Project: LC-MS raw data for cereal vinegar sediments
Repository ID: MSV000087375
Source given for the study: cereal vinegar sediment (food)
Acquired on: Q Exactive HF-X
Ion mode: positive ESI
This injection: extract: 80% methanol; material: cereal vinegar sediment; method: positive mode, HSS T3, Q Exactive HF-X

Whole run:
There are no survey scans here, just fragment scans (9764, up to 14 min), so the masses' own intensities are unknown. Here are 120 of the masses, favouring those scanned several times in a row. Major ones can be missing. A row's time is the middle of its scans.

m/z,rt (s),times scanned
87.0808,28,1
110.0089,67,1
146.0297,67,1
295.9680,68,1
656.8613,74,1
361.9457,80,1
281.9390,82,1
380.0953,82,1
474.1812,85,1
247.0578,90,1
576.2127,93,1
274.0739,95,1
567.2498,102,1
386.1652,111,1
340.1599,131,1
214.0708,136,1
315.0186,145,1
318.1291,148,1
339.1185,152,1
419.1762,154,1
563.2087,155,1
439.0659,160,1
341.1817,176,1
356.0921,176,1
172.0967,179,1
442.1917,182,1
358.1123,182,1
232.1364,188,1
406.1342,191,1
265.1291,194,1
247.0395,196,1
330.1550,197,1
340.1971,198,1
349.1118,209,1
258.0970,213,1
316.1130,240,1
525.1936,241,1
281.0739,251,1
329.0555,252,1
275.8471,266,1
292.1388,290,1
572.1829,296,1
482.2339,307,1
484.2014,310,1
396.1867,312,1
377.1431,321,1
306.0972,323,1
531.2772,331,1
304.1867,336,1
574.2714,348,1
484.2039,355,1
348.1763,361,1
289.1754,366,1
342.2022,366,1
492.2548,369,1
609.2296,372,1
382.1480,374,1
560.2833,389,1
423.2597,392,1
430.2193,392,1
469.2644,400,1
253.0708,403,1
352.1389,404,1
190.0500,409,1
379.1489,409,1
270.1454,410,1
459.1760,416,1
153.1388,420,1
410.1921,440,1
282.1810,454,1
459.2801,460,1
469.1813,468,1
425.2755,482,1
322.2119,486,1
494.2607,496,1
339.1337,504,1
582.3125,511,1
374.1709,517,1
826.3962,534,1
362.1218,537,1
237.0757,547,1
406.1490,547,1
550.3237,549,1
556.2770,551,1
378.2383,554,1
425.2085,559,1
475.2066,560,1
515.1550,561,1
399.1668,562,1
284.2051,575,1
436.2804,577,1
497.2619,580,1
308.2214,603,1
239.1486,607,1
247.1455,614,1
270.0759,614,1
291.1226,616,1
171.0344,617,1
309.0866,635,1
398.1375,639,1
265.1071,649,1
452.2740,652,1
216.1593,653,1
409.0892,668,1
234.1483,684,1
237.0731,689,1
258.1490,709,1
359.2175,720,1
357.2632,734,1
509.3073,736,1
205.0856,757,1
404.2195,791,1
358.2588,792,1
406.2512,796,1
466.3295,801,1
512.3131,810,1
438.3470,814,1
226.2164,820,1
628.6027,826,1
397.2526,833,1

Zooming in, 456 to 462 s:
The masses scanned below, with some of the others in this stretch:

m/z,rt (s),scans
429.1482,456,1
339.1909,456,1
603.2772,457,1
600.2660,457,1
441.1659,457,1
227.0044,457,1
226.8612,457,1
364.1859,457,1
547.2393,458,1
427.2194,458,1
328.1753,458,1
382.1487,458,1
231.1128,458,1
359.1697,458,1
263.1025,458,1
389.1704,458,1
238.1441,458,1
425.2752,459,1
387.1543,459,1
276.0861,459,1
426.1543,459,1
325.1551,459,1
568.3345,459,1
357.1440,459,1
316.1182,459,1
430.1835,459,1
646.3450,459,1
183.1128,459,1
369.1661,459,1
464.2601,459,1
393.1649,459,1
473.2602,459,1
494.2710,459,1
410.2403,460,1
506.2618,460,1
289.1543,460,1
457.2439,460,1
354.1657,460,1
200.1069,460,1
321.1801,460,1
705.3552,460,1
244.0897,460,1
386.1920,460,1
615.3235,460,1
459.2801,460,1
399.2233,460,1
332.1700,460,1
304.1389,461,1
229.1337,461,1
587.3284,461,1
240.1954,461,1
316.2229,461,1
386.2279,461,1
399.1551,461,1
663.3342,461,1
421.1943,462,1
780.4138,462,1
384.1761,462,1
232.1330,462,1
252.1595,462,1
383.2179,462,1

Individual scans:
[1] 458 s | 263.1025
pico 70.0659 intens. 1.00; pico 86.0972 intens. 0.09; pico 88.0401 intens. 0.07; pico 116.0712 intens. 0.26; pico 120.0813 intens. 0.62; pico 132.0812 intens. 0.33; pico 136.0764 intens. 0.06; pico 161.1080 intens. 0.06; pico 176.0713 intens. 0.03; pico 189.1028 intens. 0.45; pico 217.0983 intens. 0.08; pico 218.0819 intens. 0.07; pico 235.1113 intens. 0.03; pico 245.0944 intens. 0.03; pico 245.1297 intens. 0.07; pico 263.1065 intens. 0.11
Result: Ion C13H15N2O4+, likely [M+H]+ of C13H14N2O4; structure open. Class: Carboxylic acids and derivatives.
Peak assignments:
70.0659 = C4H8N+
88.0401 = C3H6NO2+
116.0712 = C5H10NO2+
120.0813 = C8H10N+
132.0812 = C9H10N+
136.0764 = C8H10NO+
161.1080 = C10H13N2+
189.1028 = C11H13N2O+ (loss of C2H2O3)
217.0983 = C12H13N2O2+ (loss of CH2O2)
218.0819 = C12H12NO3+ (loss of CH3NO)
263.1065 = C13H15N2O4+ (precursor)

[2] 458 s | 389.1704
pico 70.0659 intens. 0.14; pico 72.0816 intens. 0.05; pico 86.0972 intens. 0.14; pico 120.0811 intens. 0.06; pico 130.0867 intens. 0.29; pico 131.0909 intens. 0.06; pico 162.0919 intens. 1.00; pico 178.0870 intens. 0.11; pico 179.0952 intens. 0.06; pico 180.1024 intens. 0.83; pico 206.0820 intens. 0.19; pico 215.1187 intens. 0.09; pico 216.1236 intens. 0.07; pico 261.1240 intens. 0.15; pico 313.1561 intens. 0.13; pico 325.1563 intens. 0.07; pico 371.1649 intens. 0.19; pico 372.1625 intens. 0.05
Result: Ranked ion formulas (unconfirmed): C20H25N2O6+ 0.73. Top candidate: [M+H]+ of C20H24N2O6. Under C20H25N2O6+: assigned ions: 325.1563 C19H21N2O3+, 313.1561 C18H21N2O3+, 261.1240 C14H17N2O3+, 216.1236 C10H18NO4+, 215.1187 C13H15N2O+, 206.0820 C11H12NO3+, 180.1024 C10H14NO2+, 178.0870 C10H12NO2+, 162.0919 C10H12NO+, 130.0867 C6H12NO2+, 120.0811 C8H10N+, 86.0972 C5H12N+, 72.0816 C4H10N+, 70.0659 C4H8N+. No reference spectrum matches.

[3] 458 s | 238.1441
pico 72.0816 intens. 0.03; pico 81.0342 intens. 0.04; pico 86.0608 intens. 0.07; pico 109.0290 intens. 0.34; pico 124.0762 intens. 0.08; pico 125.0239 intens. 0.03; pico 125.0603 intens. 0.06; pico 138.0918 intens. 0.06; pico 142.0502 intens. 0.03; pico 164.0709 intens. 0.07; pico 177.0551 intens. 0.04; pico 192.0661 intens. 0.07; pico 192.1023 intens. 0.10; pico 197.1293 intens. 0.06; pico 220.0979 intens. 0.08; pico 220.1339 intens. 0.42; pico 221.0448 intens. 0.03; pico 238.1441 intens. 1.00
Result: Best ion formula, uncertain: C13H20NO3+.
Peak assignments:
72.0816 = C4H10N+
81.0342 = C5H5O+
86.0608 = C4H8NO+
109.0290 = C6H5O2+
124.0762 = C7H10NO+
125.0239 = C6H5O3+
125.0603 = C7H9O2+
138.0918 = C8H12NO+
142.0502 = C6H8NO3+ (loss of C7H12)
164.0709 = C9H10NO2+ (loss of C4H10O)
192.1023 = C11H14NO2+ (loss of C2H6O)
220.1339 = C13H18NO2+ (loss of H2O)
238.1441 = C13H20NO3+ (precursor)

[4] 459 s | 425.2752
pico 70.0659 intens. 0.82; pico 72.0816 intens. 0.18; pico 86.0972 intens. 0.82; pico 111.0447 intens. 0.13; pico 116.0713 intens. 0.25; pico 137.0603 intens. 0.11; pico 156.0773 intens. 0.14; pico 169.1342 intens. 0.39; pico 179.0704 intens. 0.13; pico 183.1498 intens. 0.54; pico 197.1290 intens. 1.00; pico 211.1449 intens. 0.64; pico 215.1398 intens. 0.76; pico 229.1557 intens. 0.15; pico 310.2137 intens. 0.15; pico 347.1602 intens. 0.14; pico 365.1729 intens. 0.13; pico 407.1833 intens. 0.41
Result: Ion C21H37N4O5+, likely [M+H]+ of C21H36N4O5; structure open.
Peak assignments:
70.0659 = C4H8N+
72.0816 = C4H10N+
86.0972 = C5H12N+
111.0447 = C6H7O2+
116.0713 = C5H10NO2+
137.0603 = C8H9O2+
156.0773 = C6H10N3O2+
169.1342 = C9H17N2O+
179.0704 = C10H11O3+
183.1498 = C10H19N2O+
197.1290 = C10H17N2O2+
211.1449 = C11H19N2O2+
215.1398 = C10H19N2O3+
229.1557 = C11H21N2O3+
310.2137 = C16H28N3O3+

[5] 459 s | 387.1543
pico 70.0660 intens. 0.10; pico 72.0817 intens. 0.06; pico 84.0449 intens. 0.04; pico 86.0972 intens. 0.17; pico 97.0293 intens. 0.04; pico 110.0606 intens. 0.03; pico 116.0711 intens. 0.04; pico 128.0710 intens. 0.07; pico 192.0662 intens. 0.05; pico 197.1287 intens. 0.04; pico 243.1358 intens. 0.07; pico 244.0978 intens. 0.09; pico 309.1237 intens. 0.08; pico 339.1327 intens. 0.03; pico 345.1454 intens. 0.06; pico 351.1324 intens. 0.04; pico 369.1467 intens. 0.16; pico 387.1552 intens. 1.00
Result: Level 4: C20H23N2O6+.
Peak assignments:
70.0660 = C4H8N+
72.0817 = C4H10N+
84.0449 = C4H6NO+
86.0972 = C5H12N+
97.0293 = C5H5O2+
110.0606 = C6H8NO+
116.0711 = C5H10NO2+
128.0710 = C6H10NO2+
192.0662 = C10H10NO3+
197.1287 = C10H17N2O2+
244.0978 = C14H14NO3+
309.1237 = C18H17N2O3+ (loss of C2H6O3)
345.1454 = C18H21N2O5+ (loss of C2H2O)
369.1467 = C20H21N2O5+ (loss of H2O)
387.1552 = C20H23N2O6+ (precursor)

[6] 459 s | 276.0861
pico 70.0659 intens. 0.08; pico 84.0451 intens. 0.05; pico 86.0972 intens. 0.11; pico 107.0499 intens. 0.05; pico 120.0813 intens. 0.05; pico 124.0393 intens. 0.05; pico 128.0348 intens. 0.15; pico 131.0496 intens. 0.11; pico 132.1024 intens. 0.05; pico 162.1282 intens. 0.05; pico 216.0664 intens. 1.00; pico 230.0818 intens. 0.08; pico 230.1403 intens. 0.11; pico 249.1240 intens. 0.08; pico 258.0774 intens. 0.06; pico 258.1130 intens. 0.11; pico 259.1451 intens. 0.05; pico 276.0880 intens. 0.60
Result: Best ion formula, uncertain: C14H14NO5+. A better scan would help confirm this.
Peak assignments:
70.0659 = C4H8N+
84.0451 = C4H6NO+
107.0499 = C7H7O+
120.0813 = C8H10N+
124.0393 = C6H6NO2+
128.0348 = C5H6NO3+
131.0496 = C9H7O+
216.0664 = C12H10NO3+ (loss of C2H4O2)
230.0818 = C13H12NO3+ (loss of CH2O2)
258.0774 = C14H12NO4+ (loss of H2O)
276.0880 = C14H14NO5+ (precursor)

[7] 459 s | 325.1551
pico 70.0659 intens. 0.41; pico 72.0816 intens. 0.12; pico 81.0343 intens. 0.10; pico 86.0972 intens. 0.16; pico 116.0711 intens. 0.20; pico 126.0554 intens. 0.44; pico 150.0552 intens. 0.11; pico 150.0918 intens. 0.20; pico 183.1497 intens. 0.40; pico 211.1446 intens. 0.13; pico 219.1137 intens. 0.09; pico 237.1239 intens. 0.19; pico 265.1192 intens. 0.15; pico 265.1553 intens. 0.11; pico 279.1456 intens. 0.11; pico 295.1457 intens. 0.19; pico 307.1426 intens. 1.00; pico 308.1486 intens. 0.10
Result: Neutral losses: CH2O to 295.1457. Small ions: 150.0918 C9H12NO+, 150.0552 C8H8NO2+, 126.0554 C6H8NO2+, 116.0711 C5H10NO2+, 86.0972 C5H12N+, 81.0343 C5H5O+, 72.0816 C4H10N+, 70.0659 C4H8N+. Often a marker: 86.0972 (leucine or isoleucine immonium), 70.0659 (proline immonium); isomers are possible. No confident formula. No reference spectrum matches.

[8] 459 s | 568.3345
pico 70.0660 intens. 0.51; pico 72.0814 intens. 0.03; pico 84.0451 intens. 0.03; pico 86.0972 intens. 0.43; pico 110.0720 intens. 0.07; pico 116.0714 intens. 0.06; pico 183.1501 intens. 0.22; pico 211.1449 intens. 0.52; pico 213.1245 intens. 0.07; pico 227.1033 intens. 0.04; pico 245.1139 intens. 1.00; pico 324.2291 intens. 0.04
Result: Ion C27H46N5O8+, likely [M+H]+ of C27H45N5O8; structure open.
Peak assignments:
70.0660 = C4H8N+
86.0972 = C5H12N+
110.0720 = C5H8N3+
116.0714 = C5H10NO2+
183.1501 = C10H19N2O+
211.1449 = C11H19N2O2+
213.1245 = C10H17N2O3+
227.1033 = C10H15N2O4+
245.1139 = C10H17N2O5+

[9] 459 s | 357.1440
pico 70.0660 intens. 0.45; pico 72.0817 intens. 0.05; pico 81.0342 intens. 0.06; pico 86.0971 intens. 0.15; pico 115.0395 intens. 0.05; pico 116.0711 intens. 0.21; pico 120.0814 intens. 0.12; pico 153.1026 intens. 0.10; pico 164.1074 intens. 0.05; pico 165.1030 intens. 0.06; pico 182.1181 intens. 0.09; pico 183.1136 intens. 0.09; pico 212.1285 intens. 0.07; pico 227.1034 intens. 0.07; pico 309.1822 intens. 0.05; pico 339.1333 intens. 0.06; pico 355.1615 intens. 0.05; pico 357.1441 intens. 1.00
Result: C19H21N2O5+ fits the precursor's mass; [M+H]+ of C19H20N2O5. Structure not assigned.
Peak assignments:
70.0660 = C4H8N+
72.0817 = C4H10N+
81.0342 = C5H5O+
86.0971 = C5H12N+
115.0395 = C5H7O3+
116.0711 = C5H10NO2+
120.0814 = C8H10N+
153.1026 = C8H13N2O+
164.1074 = C10H14NO+
165.1030 = C9H13N2O+
182.1181 = C10H16NO2+
183.1136 = C9H15N2O2+
227.1034 = C10H15N2O4+
357.1441 = C19H21N2O5+ (precursor)

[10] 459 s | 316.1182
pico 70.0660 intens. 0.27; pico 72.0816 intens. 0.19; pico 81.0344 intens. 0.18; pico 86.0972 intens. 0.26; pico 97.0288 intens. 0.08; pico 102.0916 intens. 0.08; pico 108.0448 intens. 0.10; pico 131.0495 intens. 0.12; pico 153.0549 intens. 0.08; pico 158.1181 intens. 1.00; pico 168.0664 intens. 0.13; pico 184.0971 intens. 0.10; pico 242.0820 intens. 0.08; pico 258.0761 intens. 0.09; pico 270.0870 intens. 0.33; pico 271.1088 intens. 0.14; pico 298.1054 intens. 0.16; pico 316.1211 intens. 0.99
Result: Best ion formula, uncertain: C17H18NO5+. This ion alone may not settle the call.

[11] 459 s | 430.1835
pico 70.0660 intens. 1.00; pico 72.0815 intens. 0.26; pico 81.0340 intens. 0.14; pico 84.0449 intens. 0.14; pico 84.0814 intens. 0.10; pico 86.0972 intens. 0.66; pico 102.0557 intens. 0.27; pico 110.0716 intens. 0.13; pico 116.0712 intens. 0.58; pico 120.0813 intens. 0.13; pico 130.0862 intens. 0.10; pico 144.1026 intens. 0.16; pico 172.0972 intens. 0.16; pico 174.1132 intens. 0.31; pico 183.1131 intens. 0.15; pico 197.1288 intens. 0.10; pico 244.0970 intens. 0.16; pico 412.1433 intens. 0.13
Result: Small ions: 174.1132 C8H16NO3+, 144.1026 C7H14NO2+, 120.0813 C8H10N+, 116.0712 C5H10NO2+, 110.0716 C5H8N3+, 102.0557 C4H8NO2+, 86.0972 C5H12N+, 84.0814 C5H10N+, 84.0449 C4H6NO+, 81.0340 C5H5O+, 72.0815 C4H10N+, 70.0660 C4H8N+. Often a marker: 86.0972 (leucine or isoleucine immonium), 70.0660 (proline immonium); isomers are possible. No confident formula. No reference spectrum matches.

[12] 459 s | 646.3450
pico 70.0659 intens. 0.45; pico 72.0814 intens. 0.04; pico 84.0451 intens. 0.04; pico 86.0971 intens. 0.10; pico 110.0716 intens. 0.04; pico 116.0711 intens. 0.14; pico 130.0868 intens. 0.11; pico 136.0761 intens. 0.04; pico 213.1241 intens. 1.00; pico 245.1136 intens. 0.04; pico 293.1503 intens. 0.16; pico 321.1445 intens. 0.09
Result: Ion formula C32H48N5O9+; adduct and structure open.
Peak assignments:
70.0659 = C4H8N+
86.0971 = C5H12N+
116.0711 = C5H10NO2+
130.0868 = C6H12NO2+
136.0761 = C8H10NO+
213.1241 = C10H17N2O3+
293.1503 = C15H21N2O4+

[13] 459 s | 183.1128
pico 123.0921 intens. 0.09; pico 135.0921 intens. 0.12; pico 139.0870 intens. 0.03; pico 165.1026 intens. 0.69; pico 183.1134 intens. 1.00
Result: Ion formula C9H15N2O2+; adduct and structure open.
Peak assignments:
123.0921 = C7H11N2+ (loss of C2H4O2)
135.0921 = C8H11N2+ (loss of CH4O2)
139.0870 = C7H11N2O+ (loss of C2H4O)
165.1026 = C9H13N2O+ (loss of H2O)
183.1134 = C9H15N2O2+ (precursor)

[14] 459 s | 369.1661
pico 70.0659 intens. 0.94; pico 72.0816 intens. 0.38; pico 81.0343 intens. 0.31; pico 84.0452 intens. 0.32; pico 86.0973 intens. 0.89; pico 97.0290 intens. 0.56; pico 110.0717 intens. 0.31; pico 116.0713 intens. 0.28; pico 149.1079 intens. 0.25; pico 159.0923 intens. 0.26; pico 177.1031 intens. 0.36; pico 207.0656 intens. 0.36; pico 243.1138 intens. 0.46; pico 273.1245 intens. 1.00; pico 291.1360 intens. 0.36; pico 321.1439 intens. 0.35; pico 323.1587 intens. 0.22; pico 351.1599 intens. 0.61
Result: Best ion formula, uncertain: C17H25N2O7+. This ion alone may not settle the call.
Peak assignments:
70.0659 = C4H8N+
72.0816 = C4H10N+
81.0343 = C5H5O+
84.0452 = C4H6NO+
86.0973 = C5H12N+
97.0290 = C5H5O2+
116.0713 = C5H10NO2+
149.1079 = C9H13N2+
159.0923 = C10H11N2+
177.1031 = C10H13N2O+
207.0656 = C11H11O4+
243.1138 = C14H15N2O2+
273.1245 = C15H17N2O3+
291.1360 = C15H19N2O4+ (loss of C2H6O3)

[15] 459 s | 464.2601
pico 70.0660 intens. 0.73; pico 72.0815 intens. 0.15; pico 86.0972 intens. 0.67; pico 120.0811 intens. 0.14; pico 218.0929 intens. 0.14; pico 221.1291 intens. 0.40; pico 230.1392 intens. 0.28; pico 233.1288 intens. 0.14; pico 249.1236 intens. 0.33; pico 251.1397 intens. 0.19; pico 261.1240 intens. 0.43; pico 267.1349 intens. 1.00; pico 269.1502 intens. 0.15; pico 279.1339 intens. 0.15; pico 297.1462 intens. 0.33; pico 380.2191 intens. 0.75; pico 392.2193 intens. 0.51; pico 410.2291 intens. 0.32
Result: Small ions: 120.0811 C8H10N+, 86.0972 C5H12N+, 72.0815 C4H10N+, 70.0660 C4H8N+. Often a marker: 86.0972 (leucine or isoleucine immonium), 70.0660 (proline immonium); isomers are possible. No confident formula. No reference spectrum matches.

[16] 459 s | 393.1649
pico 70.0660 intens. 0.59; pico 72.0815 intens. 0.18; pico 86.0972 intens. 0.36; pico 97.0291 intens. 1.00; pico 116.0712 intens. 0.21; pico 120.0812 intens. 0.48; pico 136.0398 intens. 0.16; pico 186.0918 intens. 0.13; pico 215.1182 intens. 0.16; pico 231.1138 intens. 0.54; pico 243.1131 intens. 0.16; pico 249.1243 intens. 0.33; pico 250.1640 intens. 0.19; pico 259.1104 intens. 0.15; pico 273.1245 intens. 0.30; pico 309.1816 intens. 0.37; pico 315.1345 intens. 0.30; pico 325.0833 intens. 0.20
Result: Best ion formula, uncertain: C19H25N2O7+.
Peak assignments:
70.0660 = C4H8N+
72.0815 = C4H10N+
86.0972 = C5H12N+
97.0291 = C5H5O2+
116.0712 = C5H10NO2+
120.0812 = C8H10N+
136.0398 = C7H6NO2+
186.0918 = C12H12NO+
215.1182 = C13H15N2O+
231.1138 = C13H15N2O2+
243.1131 = C14H15N2O2+
249.1243 = C13H17N2O3+
273.1245 = C15H17N2O3+
309.1816 = C16H25N2O4+ (loss of C3O3)
315.1345 = C17H19N2O4+ (loss of C2H6O3)

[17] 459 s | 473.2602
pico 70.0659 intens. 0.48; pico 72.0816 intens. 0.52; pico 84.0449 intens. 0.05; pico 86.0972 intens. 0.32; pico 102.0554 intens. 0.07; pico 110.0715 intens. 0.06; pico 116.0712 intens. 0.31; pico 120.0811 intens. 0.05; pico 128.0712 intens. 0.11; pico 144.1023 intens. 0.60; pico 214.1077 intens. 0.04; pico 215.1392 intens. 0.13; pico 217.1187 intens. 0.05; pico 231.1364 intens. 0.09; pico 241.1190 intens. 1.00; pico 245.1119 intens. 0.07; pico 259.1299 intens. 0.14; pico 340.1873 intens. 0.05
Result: Ion C21H37N4O8+, likely [M+H]+ of C21H36N4O8; structure open.
Peak assignments:
70.0659 = C4H8N+
72.0816 = C4H10N+
84.0449 = C4H6NO+
86.0972 = C5H12N+
102.0554 = C4H8NO2+
110.0715 = C5H8N3+
116.0712 = C5H10NO2+
120.0811 = C8H10N+
128.0712 = C6H10NO2+
144.1023 = C7H14NO2+
214.1077 = C10H16NO4+
215.1392 = C10H19N2O3+
217.1187 = C9H17N2O4+
241.1190 = C11H17N2O4+
259.1299 = C11H19N2O5+
340.1873 = C16H26N3O5+

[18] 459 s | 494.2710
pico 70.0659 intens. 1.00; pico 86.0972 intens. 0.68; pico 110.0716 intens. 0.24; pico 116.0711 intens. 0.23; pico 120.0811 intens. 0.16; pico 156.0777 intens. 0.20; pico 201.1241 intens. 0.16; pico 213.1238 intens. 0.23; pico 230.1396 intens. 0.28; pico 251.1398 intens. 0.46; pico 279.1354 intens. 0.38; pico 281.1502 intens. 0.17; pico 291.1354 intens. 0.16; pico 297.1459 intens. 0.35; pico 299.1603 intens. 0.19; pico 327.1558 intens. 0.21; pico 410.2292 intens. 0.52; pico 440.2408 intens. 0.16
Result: Neutral losses: 3 H2O to 440.2408. Small ions: 156.0777 C6H10N3O2+, 120.0811 C8H10N+, 116.0711 C5H10NO2+, 110.0716 C5H8N3+, 86.0972 C5H12N+, 70.0659 C4H8N+. Often a marker: 120.0811 (phenylalanine immonium), 110.0716 (histidine immonium), 86.0972 (leucine or isoleucine immonium); isomers are possible. No confident formula. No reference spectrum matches.

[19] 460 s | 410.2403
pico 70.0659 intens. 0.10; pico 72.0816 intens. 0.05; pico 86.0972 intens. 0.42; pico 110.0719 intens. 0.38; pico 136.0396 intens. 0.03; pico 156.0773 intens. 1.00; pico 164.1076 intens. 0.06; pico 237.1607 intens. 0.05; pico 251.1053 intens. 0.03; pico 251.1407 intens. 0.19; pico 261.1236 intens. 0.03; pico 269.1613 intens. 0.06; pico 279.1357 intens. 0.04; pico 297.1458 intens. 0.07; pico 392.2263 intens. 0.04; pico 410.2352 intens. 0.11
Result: Ranked ion formulas (unconfirmed): C19H32N5O5+ 0.52. Top candidate: [M+H]+ of C19H31N5O5. Under C19H32N5O5+: assigned ions: 297.1458 C14H21N2O5+, 279.1357 C14H19N2O4+, 269.1613 C12H21N4O3+, 251.1407 C13H19N2O3+, 237.1607 C13H21N2O2+, 164.1076 C10H14NO+, 156.0773 C6H10N3O2+, 110.0719 C5H8N3+, 86.0972 C5H12N+, 72.0816 C4H10N+, 70.0659 C4H8N+. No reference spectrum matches.

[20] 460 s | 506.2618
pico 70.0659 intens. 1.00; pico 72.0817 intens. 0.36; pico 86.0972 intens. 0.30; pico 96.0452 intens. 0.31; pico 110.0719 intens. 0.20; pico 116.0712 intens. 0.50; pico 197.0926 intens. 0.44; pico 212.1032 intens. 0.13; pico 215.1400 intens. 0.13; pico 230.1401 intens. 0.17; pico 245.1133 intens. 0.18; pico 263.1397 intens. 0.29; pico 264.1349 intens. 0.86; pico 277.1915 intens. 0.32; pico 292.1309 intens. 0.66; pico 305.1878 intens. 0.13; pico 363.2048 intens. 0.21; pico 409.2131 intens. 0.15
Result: Small ions: 116.0712 C5H10NO2+, 110.0719 C5H8N3+, 96.0452 C5H6NO+, 86.0972 C5H12N+, 70.0659 C4H8N+. Often a marker: 110.0719 (histidine immonium), 86.0972 (leucine or isoleucine immonium), 70.0659 (proline immonium); isomers are possible. No confident formula. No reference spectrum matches.

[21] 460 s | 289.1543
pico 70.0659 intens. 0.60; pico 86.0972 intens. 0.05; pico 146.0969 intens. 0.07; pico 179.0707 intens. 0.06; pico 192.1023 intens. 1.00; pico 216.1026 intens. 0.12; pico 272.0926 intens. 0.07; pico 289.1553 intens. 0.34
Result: Best ion formula, uncertain: C16H21N2O3+. This ion alone may not settle the call.
Peak assignments:
70.0659 = C4H8N+
86.0972 = C5H12N+
146.0969 = C10H12N+
179.0707 = C10H11O3+
192.1023 = C11H14NO2+ (loss of C5H7NO)
216.1026 = C13H14NO2+ (loss of C3H7NO)
289.1553 = C16H21N2O3+ (precursor)

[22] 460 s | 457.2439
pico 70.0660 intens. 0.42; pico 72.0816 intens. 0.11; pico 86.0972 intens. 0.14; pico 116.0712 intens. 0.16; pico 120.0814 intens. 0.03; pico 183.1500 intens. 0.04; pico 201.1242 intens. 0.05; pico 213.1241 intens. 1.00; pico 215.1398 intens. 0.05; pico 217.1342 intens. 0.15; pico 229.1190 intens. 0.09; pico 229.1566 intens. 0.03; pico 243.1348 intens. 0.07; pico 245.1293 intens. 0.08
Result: Ion formula C24H33N4O5+; adduct and structure open. Class: Polypeptides.
Peak assignments:
70.0660 = C4H8N+
72.0816 = C4H10N+
86.0972 = C5H12N+
116.0712 = C5H10NO2+
201.1242 = C9H17N2O3+
213.1241 = C10H17N2O3+
215.1398 = C10H19N2O3+
217.1342 = C13H17N2O+
229.1190 = C10H17N2O4+
243.1348 = C11H19N2O4+
245.1293 = C14H17N2O2+

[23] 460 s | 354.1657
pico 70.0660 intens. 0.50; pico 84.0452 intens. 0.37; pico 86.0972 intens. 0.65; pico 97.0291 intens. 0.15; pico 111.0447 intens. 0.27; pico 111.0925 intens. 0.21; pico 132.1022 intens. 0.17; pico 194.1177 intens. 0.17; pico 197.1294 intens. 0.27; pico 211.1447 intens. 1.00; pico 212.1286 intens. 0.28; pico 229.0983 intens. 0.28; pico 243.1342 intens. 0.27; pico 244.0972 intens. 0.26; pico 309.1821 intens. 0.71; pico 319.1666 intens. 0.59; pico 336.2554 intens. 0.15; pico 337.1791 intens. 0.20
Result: Best ion formula, uncertain: C16H24N3O6+.
Peak assignments:
70.0660 = C4H8N+
84.0452 = C4H6NO+
86.0972 = C5H12N+
97.0291 = C5H5O2+
111.0447 = C6H7O2+
111.0925 = C6H11N2+
132.1022 = C6H14NO2+
194.1177 = C11H16NO2+
197.1294 = C10H17N2O2+
211.1447 = C11H19N2O2+
212.1286 = C11H18NO3+
229.0983 = C13H13N2O2+
243.1342 = C11H19N2O4+
244.0972 = C14H14NO3+

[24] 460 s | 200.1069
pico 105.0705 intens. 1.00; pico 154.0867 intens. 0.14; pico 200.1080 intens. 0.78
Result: Ion formula C13H14NO+; adduct and structure open.
Possible structures for C13H14NO [M]+ (probability):
1-(2-phenylethyl)pyridin-1-ium-3-ol, Oc1ccc[n+](CCc2ccccc2)c1, p=15%
1-[(3-methylphenyl)methyl]pyridin-1-ium-3-ol, Cc1cccc(C[n+]2cccc(O)c2)c1, p=14%
1-[(2-methylphenyl)methyl]pyridin-1-ium-3-ol, Cc1ccccc1C[n+]1cccc(O)c1, p=4%
not listed, p=67%
Peak assignments:
105.0705 = C8H9+ (loss of C5H5NO)
200.1080 = C13H14NO+ (precursor)

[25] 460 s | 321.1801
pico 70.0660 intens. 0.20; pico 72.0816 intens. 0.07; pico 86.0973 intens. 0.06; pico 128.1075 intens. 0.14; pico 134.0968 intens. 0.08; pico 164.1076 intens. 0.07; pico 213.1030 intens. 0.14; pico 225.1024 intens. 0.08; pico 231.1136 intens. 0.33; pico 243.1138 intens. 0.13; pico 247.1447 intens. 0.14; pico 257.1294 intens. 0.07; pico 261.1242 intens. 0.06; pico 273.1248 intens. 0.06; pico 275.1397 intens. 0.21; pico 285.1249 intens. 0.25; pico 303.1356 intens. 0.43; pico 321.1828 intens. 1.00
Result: Reads as metal adduct ion.

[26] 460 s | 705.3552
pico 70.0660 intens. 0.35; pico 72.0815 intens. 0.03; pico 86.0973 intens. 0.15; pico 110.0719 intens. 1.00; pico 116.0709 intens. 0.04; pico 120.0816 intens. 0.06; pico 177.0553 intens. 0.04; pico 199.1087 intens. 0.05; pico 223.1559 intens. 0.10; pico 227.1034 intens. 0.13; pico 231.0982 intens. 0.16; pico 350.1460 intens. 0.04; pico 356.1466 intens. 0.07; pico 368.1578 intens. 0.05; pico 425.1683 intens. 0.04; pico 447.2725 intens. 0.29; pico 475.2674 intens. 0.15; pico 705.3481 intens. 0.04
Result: Small ions: 120.0816 C8H10N+, 110.0719 C5H8N3+, 86.0973 C5H12N+, 70.0660 C4H8N+. Often a marker: 110.0719 (histidine immonium), 70.0660 (proline immonium); isomers are possible. No confident formula. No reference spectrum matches.

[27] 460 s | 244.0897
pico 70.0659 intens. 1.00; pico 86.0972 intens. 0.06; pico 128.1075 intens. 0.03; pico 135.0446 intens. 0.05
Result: Ranked ion formulas (unconfirmed): C13H14N3S+ 0.10. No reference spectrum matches.

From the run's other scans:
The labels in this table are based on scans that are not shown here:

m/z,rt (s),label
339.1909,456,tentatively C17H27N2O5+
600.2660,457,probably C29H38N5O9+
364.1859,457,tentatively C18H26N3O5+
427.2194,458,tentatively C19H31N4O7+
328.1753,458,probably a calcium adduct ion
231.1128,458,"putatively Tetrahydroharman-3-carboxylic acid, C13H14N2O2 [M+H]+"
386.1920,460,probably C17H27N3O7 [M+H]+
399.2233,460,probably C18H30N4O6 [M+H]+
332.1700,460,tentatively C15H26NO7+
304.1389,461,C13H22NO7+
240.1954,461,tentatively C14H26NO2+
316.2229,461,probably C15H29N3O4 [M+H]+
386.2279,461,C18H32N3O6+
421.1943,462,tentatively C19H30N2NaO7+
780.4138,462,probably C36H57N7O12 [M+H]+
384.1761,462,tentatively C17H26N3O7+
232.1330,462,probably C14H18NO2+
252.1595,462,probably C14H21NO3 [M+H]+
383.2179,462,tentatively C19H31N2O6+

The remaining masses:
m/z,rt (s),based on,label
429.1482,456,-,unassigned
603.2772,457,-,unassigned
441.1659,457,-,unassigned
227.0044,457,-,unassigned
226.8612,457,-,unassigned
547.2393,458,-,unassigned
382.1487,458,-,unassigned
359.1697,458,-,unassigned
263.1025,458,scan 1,probably C13H14N2O4 [M+H]+
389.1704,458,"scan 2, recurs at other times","unassigned (perhaps background, or a peak's tail)"
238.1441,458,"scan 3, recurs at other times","tentatively C13H20NO3+ (perhaps background, or a peak's tail)"
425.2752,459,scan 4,probably C21H36N4O5 [M+H]+
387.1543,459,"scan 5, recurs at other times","C20H23N2O6+ (perhaps background, or a peak's tail)"
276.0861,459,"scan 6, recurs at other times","tentatively C14H14NO5+ (perhaps background, or a peak's tail)"
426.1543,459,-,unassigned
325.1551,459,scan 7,unassigned
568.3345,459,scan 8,probably C27H45N5O8 [M+H]+
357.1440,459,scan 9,probably C19H20N2O5 [M+H]+
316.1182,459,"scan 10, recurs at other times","tentatively C17H18NO5+ (perhaps background, or a peak's tail)"
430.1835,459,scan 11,unassigned
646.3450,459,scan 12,C32H48N5O9+
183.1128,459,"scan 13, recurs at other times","C9H15N2O2+ (perhaps background, or a peak's tail)"
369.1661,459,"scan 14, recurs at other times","tentatively C17H25N2O7+ (perhaps background, or a peak's tail)"
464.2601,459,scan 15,unassigned
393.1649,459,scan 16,tentatively C19H25N2O7+
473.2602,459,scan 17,probably C21H36N4O8 [M+H]+
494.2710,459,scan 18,unassigned
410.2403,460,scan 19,unassigned
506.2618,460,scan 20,unassigned
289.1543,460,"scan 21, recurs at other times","tentatively C16H21N2O3+ (perhaps background, or a peak's tail)"
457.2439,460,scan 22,C24H33N4O5+
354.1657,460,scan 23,tentatively C16H24N3O6+
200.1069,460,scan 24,C13H14NO+
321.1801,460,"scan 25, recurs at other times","probably a metal adduct ion (perhaps background, or a peak's tail)"
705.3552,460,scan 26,unassigned
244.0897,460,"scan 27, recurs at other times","unassigned (perhaps background, or a peak's tail)"
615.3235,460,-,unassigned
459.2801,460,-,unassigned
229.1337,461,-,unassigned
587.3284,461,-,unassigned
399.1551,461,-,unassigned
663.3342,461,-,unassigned